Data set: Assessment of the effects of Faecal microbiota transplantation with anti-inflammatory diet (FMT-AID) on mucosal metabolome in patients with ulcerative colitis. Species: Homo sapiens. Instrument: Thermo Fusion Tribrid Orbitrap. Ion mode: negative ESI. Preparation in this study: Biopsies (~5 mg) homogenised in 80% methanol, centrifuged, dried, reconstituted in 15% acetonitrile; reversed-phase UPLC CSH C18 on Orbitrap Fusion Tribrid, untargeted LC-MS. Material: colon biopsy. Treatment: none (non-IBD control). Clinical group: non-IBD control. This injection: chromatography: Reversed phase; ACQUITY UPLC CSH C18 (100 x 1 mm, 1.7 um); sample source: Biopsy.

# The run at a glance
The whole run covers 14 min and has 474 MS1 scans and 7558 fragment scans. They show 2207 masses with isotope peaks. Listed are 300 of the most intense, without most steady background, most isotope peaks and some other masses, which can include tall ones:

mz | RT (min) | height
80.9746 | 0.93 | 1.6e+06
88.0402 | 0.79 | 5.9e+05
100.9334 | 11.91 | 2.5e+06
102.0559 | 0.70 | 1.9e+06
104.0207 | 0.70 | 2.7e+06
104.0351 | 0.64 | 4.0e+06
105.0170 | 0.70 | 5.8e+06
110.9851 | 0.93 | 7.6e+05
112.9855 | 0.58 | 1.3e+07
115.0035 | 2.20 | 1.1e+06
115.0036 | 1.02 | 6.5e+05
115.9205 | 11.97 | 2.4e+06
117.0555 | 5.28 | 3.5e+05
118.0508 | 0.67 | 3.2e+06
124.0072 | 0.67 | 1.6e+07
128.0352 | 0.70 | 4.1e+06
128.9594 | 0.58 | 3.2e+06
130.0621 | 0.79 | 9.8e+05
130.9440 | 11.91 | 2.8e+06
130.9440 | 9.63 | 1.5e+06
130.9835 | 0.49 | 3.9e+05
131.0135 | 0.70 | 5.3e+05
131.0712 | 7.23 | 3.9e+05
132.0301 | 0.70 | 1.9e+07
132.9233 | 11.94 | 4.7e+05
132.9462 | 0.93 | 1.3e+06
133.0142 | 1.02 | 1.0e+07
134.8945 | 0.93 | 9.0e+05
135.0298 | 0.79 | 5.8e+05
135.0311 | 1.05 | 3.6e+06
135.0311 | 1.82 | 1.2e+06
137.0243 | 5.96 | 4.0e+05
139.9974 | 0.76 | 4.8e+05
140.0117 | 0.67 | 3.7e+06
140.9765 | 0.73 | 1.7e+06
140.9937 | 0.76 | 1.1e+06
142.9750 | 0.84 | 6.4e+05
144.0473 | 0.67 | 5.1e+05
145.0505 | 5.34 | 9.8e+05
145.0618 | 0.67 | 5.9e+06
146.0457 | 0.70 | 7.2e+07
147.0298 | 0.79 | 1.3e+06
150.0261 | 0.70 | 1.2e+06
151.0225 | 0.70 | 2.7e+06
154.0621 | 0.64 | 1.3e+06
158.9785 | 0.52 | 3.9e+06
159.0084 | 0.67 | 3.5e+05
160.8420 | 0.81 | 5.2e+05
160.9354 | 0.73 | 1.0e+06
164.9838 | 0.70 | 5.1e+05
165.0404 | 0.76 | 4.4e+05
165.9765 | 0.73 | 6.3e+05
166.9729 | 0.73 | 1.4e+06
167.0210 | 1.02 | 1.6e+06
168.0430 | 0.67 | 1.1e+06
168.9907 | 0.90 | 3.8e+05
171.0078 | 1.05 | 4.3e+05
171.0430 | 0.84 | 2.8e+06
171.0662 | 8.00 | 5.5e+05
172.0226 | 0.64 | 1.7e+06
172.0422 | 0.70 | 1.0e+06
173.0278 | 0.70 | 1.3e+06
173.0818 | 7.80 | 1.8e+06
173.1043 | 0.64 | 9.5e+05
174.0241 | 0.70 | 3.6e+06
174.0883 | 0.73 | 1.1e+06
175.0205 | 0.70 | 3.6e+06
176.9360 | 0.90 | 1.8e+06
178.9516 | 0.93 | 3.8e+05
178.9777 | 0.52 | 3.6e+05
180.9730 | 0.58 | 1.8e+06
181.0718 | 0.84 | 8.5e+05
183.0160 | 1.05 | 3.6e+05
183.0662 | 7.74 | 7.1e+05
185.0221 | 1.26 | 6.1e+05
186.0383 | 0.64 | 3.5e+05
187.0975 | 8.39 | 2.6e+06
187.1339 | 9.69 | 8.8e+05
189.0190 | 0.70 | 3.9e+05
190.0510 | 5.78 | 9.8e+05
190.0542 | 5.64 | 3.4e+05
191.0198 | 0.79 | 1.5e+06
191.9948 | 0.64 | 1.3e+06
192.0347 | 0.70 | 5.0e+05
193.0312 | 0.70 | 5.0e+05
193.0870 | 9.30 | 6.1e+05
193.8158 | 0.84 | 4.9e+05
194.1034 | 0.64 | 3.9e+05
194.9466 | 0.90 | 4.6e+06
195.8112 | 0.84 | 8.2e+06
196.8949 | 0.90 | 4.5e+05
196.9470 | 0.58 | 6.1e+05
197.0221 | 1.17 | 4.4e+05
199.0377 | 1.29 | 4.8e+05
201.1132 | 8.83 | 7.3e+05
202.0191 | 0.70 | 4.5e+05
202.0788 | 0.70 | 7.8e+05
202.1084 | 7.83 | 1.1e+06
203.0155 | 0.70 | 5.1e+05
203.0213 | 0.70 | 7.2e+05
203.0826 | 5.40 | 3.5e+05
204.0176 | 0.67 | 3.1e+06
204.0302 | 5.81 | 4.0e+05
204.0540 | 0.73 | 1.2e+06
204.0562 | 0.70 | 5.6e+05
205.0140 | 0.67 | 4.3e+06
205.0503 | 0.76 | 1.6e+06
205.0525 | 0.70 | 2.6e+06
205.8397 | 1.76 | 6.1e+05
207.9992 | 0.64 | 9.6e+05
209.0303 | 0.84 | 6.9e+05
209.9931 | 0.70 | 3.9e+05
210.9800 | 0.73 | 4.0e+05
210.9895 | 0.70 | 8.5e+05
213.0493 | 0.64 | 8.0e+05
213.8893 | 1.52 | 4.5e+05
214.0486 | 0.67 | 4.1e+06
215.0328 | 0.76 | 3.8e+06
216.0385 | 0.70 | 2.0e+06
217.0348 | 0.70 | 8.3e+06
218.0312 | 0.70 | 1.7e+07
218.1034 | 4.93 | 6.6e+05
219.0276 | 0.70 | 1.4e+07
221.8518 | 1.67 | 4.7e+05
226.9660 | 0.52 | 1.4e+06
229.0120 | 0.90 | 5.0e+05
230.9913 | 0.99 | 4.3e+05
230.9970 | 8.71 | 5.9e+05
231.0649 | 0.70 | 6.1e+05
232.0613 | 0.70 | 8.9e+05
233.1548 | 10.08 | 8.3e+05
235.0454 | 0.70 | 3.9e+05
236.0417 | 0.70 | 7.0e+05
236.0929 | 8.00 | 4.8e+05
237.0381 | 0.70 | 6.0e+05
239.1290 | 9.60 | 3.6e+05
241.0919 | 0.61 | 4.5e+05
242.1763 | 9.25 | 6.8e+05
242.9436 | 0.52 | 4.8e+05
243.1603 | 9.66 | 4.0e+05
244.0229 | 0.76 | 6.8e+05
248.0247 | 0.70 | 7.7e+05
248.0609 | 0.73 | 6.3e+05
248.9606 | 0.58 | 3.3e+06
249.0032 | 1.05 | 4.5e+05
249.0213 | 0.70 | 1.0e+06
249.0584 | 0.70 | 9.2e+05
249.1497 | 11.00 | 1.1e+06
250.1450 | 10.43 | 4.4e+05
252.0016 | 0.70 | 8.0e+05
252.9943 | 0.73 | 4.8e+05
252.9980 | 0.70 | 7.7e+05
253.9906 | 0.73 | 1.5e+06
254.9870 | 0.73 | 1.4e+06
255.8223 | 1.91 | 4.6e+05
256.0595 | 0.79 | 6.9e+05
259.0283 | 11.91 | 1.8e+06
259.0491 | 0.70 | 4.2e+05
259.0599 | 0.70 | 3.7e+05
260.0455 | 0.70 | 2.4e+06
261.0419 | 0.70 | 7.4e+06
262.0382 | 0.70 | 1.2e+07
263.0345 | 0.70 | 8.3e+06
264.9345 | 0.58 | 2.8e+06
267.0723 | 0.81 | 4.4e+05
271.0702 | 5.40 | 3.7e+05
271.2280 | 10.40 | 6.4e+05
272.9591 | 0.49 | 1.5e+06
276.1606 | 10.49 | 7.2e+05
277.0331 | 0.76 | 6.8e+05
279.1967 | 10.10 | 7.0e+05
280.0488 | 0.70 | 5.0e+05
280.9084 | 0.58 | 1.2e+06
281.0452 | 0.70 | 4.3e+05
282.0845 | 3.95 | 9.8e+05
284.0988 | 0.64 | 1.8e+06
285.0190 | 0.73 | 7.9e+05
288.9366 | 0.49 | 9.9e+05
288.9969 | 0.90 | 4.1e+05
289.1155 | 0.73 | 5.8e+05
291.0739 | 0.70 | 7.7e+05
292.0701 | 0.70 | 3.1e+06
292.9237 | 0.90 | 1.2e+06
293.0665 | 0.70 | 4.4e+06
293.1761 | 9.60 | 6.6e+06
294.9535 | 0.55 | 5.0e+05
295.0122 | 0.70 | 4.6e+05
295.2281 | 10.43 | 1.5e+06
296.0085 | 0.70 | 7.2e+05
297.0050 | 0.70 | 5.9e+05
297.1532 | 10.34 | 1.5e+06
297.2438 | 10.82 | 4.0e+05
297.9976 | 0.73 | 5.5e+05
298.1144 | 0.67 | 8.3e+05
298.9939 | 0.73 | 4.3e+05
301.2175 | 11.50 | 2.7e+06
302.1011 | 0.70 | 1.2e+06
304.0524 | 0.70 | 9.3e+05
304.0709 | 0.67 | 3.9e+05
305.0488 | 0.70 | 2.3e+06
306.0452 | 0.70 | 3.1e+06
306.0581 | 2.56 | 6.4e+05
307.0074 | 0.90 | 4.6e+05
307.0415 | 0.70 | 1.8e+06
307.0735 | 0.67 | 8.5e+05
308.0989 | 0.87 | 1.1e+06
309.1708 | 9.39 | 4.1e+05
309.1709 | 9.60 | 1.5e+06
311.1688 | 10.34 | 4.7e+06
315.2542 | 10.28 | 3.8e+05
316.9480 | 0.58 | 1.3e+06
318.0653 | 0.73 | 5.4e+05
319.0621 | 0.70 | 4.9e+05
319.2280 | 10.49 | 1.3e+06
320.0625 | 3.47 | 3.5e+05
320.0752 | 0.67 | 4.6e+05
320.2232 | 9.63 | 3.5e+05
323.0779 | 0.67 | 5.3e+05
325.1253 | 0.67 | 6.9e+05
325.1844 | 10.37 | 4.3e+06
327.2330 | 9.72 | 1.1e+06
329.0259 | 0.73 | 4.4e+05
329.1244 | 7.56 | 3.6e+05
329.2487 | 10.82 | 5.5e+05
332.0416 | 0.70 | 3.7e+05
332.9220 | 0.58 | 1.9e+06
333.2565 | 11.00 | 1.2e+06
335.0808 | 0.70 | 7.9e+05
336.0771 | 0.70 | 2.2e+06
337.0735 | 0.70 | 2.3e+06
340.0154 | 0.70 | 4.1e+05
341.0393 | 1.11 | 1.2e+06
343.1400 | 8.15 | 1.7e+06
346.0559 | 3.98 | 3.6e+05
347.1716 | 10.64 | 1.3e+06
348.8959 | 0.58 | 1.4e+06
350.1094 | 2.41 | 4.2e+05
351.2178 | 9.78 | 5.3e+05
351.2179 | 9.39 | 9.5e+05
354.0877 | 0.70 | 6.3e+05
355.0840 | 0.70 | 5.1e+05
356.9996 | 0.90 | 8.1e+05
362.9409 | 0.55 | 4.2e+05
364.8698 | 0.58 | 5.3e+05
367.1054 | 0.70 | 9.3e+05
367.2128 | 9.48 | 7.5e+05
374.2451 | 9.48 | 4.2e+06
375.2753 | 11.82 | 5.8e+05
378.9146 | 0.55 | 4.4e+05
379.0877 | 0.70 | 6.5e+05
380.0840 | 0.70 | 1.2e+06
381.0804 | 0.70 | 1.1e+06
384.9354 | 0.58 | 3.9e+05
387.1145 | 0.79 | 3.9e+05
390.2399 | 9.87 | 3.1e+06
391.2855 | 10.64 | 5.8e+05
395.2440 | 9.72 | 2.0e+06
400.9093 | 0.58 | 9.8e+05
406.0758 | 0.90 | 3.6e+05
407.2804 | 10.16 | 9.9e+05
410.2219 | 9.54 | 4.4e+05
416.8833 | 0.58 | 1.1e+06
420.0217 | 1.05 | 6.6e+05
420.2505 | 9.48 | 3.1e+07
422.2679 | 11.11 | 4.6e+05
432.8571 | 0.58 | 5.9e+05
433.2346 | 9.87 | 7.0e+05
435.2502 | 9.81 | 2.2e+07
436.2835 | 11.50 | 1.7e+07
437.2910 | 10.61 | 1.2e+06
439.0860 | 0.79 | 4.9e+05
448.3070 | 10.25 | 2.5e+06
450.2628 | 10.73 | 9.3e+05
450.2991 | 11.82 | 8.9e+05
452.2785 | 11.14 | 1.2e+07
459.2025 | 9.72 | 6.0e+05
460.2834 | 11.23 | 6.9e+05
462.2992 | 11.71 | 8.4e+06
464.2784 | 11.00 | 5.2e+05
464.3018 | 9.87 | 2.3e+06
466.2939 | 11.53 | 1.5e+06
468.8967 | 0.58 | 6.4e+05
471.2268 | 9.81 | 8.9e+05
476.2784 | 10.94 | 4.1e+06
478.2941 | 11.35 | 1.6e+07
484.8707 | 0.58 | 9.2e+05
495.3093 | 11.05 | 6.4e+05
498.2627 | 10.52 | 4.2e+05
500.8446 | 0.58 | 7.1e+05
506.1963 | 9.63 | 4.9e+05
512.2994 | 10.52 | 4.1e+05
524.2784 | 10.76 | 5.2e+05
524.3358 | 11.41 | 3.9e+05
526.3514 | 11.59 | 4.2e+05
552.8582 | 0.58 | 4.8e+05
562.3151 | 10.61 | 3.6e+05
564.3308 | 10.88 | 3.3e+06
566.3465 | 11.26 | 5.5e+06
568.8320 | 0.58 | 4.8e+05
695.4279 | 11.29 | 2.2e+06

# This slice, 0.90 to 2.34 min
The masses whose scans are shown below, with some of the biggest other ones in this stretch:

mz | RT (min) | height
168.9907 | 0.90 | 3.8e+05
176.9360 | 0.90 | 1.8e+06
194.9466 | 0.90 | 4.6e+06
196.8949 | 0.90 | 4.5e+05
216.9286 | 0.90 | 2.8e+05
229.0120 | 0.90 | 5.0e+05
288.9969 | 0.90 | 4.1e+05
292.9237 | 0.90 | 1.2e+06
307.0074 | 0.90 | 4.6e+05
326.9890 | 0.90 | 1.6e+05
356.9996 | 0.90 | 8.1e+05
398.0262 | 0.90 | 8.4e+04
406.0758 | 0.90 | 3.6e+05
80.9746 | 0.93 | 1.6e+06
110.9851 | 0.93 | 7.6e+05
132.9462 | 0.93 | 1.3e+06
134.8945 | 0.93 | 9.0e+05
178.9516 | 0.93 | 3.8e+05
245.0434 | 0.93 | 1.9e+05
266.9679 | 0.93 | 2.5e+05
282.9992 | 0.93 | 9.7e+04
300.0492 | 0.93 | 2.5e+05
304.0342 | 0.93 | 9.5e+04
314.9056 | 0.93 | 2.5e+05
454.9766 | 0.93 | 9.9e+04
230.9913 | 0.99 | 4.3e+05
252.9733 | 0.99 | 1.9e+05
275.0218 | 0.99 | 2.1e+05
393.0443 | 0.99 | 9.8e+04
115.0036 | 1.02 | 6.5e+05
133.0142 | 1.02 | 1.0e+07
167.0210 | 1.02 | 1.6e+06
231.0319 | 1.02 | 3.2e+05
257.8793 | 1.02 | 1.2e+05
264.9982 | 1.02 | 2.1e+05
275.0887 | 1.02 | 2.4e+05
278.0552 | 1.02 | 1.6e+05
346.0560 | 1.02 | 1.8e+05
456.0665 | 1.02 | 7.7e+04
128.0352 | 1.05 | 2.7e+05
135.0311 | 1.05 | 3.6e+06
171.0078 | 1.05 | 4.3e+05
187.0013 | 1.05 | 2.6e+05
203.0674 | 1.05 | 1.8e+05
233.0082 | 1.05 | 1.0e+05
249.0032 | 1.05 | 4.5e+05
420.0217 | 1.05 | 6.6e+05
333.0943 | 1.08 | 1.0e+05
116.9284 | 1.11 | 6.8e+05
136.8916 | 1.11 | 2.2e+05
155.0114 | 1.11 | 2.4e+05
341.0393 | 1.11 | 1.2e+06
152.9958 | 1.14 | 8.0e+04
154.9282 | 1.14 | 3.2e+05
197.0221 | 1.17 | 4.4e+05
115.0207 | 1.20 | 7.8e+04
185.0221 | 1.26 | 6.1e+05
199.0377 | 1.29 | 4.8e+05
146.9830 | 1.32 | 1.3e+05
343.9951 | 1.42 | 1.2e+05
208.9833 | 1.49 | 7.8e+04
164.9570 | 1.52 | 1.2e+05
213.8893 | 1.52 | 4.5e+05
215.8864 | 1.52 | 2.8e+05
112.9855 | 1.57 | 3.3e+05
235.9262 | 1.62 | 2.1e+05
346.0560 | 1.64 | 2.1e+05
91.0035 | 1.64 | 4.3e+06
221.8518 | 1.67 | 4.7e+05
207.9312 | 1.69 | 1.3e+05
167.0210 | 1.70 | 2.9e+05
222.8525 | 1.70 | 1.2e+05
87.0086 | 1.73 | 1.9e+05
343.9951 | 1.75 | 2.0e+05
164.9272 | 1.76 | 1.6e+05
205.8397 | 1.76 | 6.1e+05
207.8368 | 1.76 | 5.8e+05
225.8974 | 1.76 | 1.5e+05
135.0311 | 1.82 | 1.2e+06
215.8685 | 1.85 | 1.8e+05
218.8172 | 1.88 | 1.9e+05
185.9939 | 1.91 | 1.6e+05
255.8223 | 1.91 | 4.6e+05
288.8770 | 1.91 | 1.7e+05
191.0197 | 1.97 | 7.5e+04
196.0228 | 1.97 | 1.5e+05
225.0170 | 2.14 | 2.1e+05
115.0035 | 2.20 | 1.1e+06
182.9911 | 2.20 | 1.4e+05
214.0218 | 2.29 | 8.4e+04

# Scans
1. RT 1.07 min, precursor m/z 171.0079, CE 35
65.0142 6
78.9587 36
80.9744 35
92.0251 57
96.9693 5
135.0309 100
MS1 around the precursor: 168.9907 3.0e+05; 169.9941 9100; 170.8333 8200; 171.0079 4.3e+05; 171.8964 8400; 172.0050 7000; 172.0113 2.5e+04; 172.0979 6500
The ion is C5H4ClN4O-. Confidence 0.99.
Fragment ions:
- m/z 65.0142 C3HN2- (loss of C2H3ClN2O)
- m/z 92.0251 C4H2N3- (loss of CH2ClNO)
- m/z 135.0309 C5H3N4O- (loss of HCl)

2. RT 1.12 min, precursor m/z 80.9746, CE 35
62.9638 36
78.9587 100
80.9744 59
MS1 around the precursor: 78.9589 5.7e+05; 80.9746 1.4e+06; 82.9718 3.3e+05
The ion is H2O3P-. Possibly formed in the source.

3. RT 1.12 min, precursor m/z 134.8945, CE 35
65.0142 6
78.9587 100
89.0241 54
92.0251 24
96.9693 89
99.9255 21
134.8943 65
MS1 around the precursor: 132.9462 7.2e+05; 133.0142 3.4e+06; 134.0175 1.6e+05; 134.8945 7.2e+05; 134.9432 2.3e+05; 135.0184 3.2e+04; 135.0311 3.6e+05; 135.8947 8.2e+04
Likely inorganic or metal-containing ion. Confidence 0.80.

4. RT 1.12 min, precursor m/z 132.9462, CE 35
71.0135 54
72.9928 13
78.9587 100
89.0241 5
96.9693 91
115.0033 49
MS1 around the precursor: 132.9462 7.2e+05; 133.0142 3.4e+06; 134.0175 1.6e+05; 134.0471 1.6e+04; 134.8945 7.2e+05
Likely inorganic or metal-containing ion. Confidence 0.80. The spectrum may be mixed.

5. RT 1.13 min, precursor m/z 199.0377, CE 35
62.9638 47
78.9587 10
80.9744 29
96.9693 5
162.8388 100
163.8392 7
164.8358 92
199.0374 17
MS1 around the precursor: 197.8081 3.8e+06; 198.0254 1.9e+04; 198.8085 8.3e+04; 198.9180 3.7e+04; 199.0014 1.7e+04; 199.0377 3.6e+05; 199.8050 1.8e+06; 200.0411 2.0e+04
C5H12O6P-; most likely C5H13O6P as [M-H]-. No structure assigned. Some main peaks are unassigned, so the spectrum may be mixed.

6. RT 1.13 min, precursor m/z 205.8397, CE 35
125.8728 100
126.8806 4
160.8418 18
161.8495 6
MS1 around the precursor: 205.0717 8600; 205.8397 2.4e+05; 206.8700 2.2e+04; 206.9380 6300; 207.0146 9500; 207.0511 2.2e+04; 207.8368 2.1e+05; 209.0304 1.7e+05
Likely inorganic or metal-containing ion. Confidence 0.80.

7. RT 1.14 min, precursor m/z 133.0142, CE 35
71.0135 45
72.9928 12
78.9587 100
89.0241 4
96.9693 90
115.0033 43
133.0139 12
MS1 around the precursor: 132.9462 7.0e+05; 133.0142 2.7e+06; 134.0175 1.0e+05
The ion is C4H5O5-. Some main peaks are unassigned, so the spectrum may be mixed.

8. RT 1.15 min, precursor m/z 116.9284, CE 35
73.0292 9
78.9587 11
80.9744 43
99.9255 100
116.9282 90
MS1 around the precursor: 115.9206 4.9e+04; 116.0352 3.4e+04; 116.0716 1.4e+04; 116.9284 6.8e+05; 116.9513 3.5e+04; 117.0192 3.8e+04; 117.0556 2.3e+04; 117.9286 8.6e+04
Likely inorganic or metal-containing ion. Confidence 0.80.

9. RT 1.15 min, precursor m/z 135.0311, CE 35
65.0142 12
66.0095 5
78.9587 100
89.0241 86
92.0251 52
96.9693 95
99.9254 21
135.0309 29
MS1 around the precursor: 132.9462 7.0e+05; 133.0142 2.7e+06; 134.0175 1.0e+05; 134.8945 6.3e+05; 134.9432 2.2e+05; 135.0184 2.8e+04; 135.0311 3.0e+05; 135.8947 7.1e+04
Tentative composition C5H3N4O-. Possibly formed in the source. The spectrum may be mixed.

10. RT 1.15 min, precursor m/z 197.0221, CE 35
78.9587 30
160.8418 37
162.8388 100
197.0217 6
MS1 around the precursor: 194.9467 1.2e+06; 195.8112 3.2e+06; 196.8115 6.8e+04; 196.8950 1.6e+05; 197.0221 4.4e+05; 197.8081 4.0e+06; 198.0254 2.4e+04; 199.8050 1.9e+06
Likely inorganic or metal-containing ion. Confidence 0.80.

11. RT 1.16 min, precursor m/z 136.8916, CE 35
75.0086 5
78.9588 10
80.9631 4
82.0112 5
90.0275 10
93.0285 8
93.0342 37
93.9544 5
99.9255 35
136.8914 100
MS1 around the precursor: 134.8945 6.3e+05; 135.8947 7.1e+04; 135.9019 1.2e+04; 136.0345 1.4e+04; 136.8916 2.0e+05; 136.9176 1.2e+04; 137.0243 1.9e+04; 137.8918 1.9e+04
Likely inorganic or metal-containing ion. This scan alone may not settle the call. Confidence 0.78.

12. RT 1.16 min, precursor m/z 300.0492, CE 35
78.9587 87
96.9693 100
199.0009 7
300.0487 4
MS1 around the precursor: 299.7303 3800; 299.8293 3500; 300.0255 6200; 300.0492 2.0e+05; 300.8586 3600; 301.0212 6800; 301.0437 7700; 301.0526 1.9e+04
Tentatively N-Acetyl-D-Glucosamine 6-Phosphate, CC(=O)NC1C(O)OC(COP(=O)(O)O)C(O)C1O (C8H16NO9P, [M-H]-). Confidence 0.61.
Ranked candidates for C8H16NO9P [M-H]-:
- 0.61 N-Acetyl-D-Glucosamine 6-Phosphate, CC(=O)NC1C(O)OC(COP(=O)(O)O)C(O)C1O
- 0.07 CC(=O)NC(C=O)C(O)C(O)C(O)COP(=O)(O)O
- 0.32 other
Fragment ions:
- m/z 78.9587 O3P-
- m/z 96.9693 H2O4P-
- m/z 199.0009 C4H8O7P- (loss of C4H7NO2)
- m/z 300.0487 C8H15NO9P- (precursor)

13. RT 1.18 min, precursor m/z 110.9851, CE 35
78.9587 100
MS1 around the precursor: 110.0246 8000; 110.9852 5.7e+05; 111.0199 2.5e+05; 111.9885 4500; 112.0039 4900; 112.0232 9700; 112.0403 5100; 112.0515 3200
[M-H]- of CH5O4P, probably Methyl dihydrogen phosphate, COP(=O)(O)O. Confidence 0.81.
Ranked candidates for CH5O4P [M-H]-:
- 0.81 Methyl dihydrogen phosphate, COP(=O)(O)O
- 0.19 other
Fragment ions:
- m/z 78.9587 O3P- metaphosphate

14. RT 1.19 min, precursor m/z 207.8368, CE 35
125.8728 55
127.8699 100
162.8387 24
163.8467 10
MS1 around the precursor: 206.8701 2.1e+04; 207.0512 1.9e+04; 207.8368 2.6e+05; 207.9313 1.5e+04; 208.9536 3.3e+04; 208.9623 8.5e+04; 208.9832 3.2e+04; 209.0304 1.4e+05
Likely inorganic or metal-containing ion. Confidence 0.80.

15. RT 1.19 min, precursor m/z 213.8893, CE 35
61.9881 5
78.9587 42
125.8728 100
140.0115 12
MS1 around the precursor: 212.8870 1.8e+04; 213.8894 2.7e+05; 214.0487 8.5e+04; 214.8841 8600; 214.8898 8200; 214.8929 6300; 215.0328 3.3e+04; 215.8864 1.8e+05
Likely inorganic or metal-containing ion. Confidence 0.80.

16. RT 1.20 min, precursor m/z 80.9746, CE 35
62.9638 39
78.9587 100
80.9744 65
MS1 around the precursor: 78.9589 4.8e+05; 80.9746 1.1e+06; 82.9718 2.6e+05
The ion is H2O3P-. Possibly formed in the source.

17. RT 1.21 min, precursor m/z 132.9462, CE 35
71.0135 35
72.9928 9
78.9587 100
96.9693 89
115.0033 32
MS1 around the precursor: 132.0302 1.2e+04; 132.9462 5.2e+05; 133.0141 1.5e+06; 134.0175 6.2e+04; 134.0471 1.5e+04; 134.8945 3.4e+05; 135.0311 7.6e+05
Likely inorganic or metal-containing ion. Confidence 0.80. The spectrum may be mixed.

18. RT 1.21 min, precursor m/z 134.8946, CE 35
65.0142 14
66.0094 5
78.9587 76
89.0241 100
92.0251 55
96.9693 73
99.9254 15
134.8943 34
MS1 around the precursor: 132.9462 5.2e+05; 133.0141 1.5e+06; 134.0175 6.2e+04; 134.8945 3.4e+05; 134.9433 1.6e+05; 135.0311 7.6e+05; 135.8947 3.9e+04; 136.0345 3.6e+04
Likely inorganic or metal-containing ion. This scan alone may not settle the call. Confidence 0.78. The spectrum may be mixed.

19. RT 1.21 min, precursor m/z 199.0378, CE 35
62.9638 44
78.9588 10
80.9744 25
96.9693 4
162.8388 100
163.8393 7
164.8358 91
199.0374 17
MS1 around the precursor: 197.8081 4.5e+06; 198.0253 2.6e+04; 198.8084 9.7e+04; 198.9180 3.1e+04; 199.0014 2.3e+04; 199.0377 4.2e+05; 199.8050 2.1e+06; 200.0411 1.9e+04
C5H12O6P-; most likely C5H13O6P as [M-H]-. No structure assigned. Some main peaks are unassigned, so the spectrum may be mixed.

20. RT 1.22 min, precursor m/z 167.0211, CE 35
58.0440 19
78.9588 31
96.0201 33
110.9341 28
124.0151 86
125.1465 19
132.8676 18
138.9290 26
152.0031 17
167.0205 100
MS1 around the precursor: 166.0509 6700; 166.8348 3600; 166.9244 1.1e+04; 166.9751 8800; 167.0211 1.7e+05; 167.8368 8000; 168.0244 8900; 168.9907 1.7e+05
Tentatively Uric acid, O=c1[nH]c(=O)c2[nH]c(O)nc2[nH]1 (C5H4N4O3, [M-H]-).

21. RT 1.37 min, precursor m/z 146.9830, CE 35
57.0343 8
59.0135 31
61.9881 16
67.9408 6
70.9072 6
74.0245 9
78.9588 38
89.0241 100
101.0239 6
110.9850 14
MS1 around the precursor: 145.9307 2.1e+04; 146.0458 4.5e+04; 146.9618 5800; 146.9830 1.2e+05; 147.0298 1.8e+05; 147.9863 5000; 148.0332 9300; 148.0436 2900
Not annotated. The spectrum may be mixed.

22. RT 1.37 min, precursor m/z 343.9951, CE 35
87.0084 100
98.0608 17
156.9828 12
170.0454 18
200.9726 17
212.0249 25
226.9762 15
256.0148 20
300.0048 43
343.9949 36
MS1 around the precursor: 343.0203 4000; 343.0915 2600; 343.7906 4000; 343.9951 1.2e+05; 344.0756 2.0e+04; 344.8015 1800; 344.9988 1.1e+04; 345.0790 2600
Neutral losses: CO2 to 300.0048.

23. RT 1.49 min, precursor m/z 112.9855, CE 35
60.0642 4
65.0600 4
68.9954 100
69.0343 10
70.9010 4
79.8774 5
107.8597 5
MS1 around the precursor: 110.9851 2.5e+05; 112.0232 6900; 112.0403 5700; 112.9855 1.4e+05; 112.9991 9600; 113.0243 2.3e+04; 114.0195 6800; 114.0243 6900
Tentatively Trifluoroacetic acid, O=C(O)C(F)(F)F (C2HF3O2, [M-H]-). Confidence 0.53. Class: Carboxylic acids and derivatives.
Ranked candidates for C2HF3O2 [M-H]-:
- 0.53 Trifluoroacetic acid, O=C(O)C(F)(F)F
- 0.47 other
Fragment ions:
- m/z 68.9954 CF3- (loss of CO2)

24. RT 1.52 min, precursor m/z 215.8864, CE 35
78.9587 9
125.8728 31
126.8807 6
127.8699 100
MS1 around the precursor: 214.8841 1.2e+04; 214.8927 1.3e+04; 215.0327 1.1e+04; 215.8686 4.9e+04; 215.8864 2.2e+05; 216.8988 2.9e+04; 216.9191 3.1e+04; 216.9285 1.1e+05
Likely inorganic or metal-containing ion. Confidence 0.80.

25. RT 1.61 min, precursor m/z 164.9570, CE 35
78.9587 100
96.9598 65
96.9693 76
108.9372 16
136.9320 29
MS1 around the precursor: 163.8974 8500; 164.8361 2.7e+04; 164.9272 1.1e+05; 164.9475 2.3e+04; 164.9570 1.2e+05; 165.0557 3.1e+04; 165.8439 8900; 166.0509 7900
Tentatively dihydroxymethyl dihydrogen phosphate, O=P(O)(O)OC(O)O (CH5O6P, [M+Na-2H]-). Another ion of the same compound would help confirm this. Confidence 0.53. The spectrum may be mixed.
Fragment ions:
- m/z 78.9587 O3P- (loss of CH3NaO3)
- m/z 96.9693 H2O4P- (loss of CHNaO2)

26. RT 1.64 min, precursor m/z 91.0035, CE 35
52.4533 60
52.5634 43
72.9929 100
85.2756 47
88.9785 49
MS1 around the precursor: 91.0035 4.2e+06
The ion is C2H3O4-. This scan alone may not settle the call. Some main peaks are unassigned, so the spectrum may be mixed.

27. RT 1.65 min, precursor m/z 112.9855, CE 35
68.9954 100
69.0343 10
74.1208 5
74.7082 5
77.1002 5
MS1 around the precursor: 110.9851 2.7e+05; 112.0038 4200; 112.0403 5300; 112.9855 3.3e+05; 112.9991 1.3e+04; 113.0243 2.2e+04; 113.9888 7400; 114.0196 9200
[M-H]- of C2HF3O2, probably Trifluoroacetic acid, O=C(O)C(F)(F)F. Confidence 0.78. Class: Carboxylic acids and derivatives.
Ranked candidates for C2HF3O2 [M-H]-:
- 0.78 Trifluoroacetic acid, O=C(O)C(F)(F)F
- 0.22 other
Fragment ions:
- m/z 68.9954 CF3- (loss of CO2)

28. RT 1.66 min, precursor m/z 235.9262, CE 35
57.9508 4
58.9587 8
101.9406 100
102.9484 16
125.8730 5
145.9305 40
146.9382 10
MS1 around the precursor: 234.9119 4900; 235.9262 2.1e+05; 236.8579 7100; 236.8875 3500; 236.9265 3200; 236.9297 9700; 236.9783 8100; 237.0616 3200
Likely inorganic or metal-containing ion. Confidence 0.80.

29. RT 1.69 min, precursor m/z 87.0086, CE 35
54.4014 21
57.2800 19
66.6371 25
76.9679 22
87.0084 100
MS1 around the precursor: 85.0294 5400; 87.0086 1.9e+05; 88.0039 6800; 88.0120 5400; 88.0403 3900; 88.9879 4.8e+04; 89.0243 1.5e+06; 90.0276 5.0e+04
Tentative composition C3H3O3-. Another ion of the same compound would help confirm this.

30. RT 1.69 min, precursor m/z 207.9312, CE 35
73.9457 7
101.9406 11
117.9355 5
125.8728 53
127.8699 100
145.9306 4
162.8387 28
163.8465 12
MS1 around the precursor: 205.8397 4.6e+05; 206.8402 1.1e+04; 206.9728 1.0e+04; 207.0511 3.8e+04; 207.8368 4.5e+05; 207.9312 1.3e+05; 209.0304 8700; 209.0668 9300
Likely inorganic or metal-containing ion. Confidence 0.80. The spectrum may be mixed.

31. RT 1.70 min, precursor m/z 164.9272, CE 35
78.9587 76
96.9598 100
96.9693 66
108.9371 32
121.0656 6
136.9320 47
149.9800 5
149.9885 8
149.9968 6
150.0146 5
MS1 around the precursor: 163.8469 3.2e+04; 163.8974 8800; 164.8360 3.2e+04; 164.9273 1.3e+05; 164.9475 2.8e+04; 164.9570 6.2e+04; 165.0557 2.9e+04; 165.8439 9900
Likely inorganic or metal-containing ion. Confidence 0.80. The spectrum may be mixed.

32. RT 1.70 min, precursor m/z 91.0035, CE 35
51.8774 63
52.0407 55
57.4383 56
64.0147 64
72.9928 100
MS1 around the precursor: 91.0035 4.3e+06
The ion is C2H3O4-. This scan alone may not settle the call. Some main peaks are unassigned, so the spectrum may be mixed.

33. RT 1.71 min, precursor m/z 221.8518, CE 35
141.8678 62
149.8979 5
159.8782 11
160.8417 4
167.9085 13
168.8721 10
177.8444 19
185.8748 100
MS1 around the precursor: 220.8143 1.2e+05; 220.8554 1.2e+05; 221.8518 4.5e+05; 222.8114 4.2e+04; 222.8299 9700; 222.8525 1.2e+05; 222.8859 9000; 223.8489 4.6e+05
Likely inorganic or metal-containing ion. Confidence 0.80.

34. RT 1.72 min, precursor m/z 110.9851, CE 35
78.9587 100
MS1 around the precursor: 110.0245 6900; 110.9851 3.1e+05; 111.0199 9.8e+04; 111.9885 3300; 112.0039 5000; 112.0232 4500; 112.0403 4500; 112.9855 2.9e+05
[M-H]- of CH5O4P, probably Methyl dihydrogen phosphate, COP(=O)(O)O. Confidence 0.81.
Ranked candidates for CH5O4P [M-H]-:
- 0.81 Methyl dihydrogen phosphate, COP(=O)(O)O
- 0.19 other
Fragment ions:
- m/z 78.9587 O3P- metaphosphate

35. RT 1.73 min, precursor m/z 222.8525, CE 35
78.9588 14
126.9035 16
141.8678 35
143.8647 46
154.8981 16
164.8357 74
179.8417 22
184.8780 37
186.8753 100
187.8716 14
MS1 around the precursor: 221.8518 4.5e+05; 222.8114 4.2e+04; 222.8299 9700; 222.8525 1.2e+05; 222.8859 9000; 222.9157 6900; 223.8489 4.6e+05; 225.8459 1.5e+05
Likely inorganic or metal-containing ion. Confidence 0.65.

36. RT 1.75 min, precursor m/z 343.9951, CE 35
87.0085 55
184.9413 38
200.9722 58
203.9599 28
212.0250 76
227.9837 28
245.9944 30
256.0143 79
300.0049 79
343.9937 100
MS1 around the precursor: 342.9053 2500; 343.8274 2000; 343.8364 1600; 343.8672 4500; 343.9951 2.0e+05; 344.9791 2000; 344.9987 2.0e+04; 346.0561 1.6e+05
Likely inorganic or metal-containing ion. Confidence 0.80.

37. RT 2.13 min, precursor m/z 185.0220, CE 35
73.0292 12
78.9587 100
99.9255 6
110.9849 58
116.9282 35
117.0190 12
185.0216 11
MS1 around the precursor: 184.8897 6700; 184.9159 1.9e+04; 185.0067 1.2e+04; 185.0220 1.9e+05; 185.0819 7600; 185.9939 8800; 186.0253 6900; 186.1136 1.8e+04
The ion is C4H10O6P-. Confidence 1.00. Class: Organic phosphoric acids and derivatives.
Fragment ions:
- m/z 73.0292 C3H5O2- (loss of CH5O4P)
- m/z 78.9587 O3P- (loss of C4H10O3)
- m/z 110.9849 CH4O4P- (loss of C3H6O2)
- m/z 185.0216 C4H10O6P- (precursor)

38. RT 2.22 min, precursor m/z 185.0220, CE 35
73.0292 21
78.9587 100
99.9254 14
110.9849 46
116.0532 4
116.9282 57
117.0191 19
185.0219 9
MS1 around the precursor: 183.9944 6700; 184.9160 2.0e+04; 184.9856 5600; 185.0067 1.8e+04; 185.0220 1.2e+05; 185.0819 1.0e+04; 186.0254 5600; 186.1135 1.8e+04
The ion is C4H10O6P-. Confidence 1.00. Class: Organic phosphoric acids and derivatives.
Fragment ions:
- m/z 73.0292 C3H5O2- (loss of CH5O4P)
- m/z 78.9587 O3P- (loss of C4H10O3)
- m/z 110.9849 CH4O4P- (loss of C3H6O2)
- m/z 185.0219 C4H10O6P- (precursor)

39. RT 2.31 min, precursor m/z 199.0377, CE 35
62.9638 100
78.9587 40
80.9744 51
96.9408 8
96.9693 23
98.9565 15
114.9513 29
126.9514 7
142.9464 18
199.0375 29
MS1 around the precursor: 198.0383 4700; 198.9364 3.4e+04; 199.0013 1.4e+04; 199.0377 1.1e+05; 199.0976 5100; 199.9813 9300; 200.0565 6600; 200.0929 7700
The ion is C5H12O6P-. Confidence 1.00.
Fragment ions:
- m/z 78.9587 O3P- (loss of C5H12O3)
- m/z 80.9744 H2O3P- (loss of C5H10O3)
- m/z 96.9693 H2O4P- (loss of C5H10O2)
- m/z 199.0375 C5H12O6P- (precursor)

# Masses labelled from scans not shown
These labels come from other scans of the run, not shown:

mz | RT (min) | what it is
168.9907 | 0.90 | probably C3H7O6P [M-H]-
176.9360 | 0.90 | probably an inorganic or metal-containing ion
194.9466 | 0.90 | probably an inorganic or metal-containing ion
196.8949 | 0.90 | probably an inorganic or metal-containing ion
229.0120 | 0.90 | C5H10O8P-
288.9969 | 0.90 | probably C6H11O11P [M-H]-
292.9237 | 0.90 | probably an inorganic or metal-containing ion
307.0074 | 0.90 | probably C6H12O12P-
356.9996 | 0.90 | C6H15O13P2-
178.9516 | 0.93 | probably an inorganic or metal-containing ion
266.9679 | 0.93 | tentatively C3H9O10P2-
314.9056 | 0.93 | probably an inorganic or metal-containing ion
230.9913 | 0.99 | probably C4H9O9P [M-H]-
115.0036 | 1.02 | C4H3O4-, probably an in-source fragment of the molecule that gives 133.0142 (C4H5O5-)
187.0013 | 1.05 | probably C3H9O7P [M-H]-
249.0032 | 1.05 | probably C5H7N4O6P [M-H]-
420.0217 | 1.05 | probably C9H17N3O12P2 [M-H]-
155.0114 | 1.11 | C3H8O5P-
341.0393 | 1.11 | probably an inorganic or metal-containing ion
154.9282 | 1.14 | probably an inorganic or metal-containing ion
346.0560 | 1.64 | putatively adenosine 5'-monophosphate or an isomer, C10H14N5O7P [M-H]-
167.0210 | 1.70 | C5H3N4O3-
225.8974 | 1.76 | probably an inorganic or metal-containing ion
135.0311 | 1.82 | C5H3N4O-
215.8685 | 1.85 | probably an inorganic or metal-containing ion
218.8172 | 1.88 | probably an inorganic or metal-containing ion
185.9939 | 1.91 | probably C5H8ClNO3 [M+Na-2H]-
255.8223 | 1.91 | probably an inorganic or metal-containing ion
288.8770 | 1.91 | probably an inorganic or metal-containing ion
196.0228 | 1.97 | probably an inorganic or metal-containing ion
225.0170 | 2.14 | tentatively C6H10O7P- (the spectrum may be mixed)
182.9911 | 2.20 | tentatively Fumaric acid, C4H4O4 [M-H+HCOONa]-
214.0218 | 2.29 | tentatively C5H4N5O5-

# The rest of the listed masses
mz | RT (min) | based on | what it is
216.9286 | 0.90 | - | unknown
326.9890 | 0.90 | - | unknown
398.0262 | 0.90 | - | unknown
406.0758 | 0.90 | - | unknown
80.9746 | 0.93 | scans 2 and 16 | probably H2O3P-
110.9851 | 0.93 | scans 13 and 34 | likely Methyl dihydrogen phosphate, CH5O4P [M-H]-
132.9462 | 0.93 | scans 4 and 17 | probably an inorganic or metal-containing ion
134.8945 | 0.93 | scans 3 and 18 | probably an inorganic or metal-containing ion
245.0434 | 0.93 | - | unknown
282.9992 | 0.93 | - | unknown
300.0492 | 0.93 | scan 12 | tentatively N-Acetyl-D-Glucosamine 6-Phosphate, C8H16NO9P [M-H]-
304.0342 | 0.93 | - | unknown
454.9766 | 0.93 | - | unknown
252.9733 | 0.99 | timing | probably [M+Na-2H]- of the molecule that gives 230.9913 (C4H9O9P)
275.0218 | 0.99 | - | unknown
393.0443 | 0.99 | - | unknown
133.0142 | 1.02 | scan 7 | probably C4H5O5- (the spectrum may be mixed)
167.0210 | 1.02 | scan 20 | tentatively Uric acid, C5H4N4O3 [M-H]-
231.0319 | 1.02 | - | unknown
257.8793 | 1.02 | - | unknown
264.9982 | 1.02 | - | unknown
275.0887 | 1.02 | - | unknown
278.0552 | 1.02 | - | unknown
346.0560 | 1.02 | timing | probably [M+HCOO]- of the molecule that gives 300.0492 (tentatively N-Acetyl-D-Glucosamine 6-Phosphate)
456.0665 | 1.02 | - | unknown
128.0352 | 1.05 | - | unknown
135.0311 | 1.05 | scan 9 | tentatively C5H3N4O- (the spectrum may be mixed)
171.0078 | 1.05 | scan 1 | C5H4ClN4O-
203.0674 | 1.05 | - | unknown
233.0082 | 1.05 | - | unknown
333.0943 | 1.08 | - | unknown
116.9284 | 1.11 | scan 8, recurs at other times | probably an inorganic or metal-containing ion (perhaps background, or a peak's tail)
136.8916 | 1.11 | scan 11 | probably an inorganic or metal-containing ion
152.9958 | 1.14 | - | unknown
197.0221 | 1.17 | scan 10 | probably an inorganic or metal-containing ion
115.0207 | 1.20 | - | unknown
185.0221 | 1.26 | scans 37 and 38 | C4H10O6P-
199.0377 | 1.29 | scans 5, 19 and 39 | probably C5H13O6P [M-H]- (the spectrum may be mixed)
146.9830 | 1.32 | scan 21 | unknown
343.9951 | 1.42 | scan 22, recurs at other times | unknown (perhaps background, or a peak's tail)
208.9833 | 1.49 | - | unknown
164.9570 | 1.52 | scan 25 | tentatively dihydroxymethyl dihydrogen phosphate, CH5O6P [M+Na-2H]- (the spectrum may be mixed)
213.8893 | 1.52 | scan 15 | probably an inorganic or metal-containing ion
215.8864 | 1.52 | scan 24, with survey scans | probably an isotope peak of 213.8893
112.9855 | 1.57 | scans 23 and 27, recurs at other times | likely Trifluoroacetic acid, C2HF3O2 [M-H]-, usually a lab contaminant (perhaps background, or a peak's tail)
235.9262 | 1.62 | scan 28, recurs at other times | probably an inorganic or metal-containing ion (perhaps background, or a peak's tail)
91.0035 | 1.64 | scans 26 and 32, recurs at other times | probably C2H3O4- (the spectrum may be mixed) (perhaps background, or a peak's tail)
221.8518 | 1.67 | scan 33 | probably an inorganic or metal-containing ion
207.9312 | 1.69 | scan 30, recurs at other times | probably an inorganic or metal-containing ion (perhaps background, or a peak's tail)
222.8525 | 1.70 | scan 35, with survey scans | probably an isotope peak of 220.8554
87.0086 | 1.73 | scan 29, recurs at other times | tentatively C3H3O3- (perhaps background, or a peak's tail)
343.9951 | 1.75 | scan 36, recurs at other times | probably an inorganic or metal-containing ion (perhaps background, or a peak's tail)
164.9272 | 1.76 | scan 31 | probably an inorganic or metal-containing ion
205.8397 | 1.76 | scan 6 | probably an inorganic or metal-containing ion
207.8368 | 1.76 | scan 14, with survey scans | probably an isotope peak of 205.8397
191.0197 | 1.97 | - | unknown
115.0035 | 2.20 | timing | probably [M-H]- of the molecule that gives 182.9911 (tentatively Fumaric acid)

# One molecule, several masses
- At 0.93 min, 2 masses probably come from one molecule, tentatively N-Acetyl-D-Glucosamine 6-Phosphate (C8H16NO9P): 300.0492 [M-H]- and 346.0560 [M+HCOO]-.
- At 0.99 min, 2 masses probably come from one molecule, C4H9O9P: 230.9913 [M-H]- and 252.9733 [M+Na-2H]-.
- At 2.20 min, 2 masses probably come from one molecule, tentatively Fumaric acid (C4H4O4): 182.9911 [M-H+HCOONa]- and 115.0035 [M-H]-.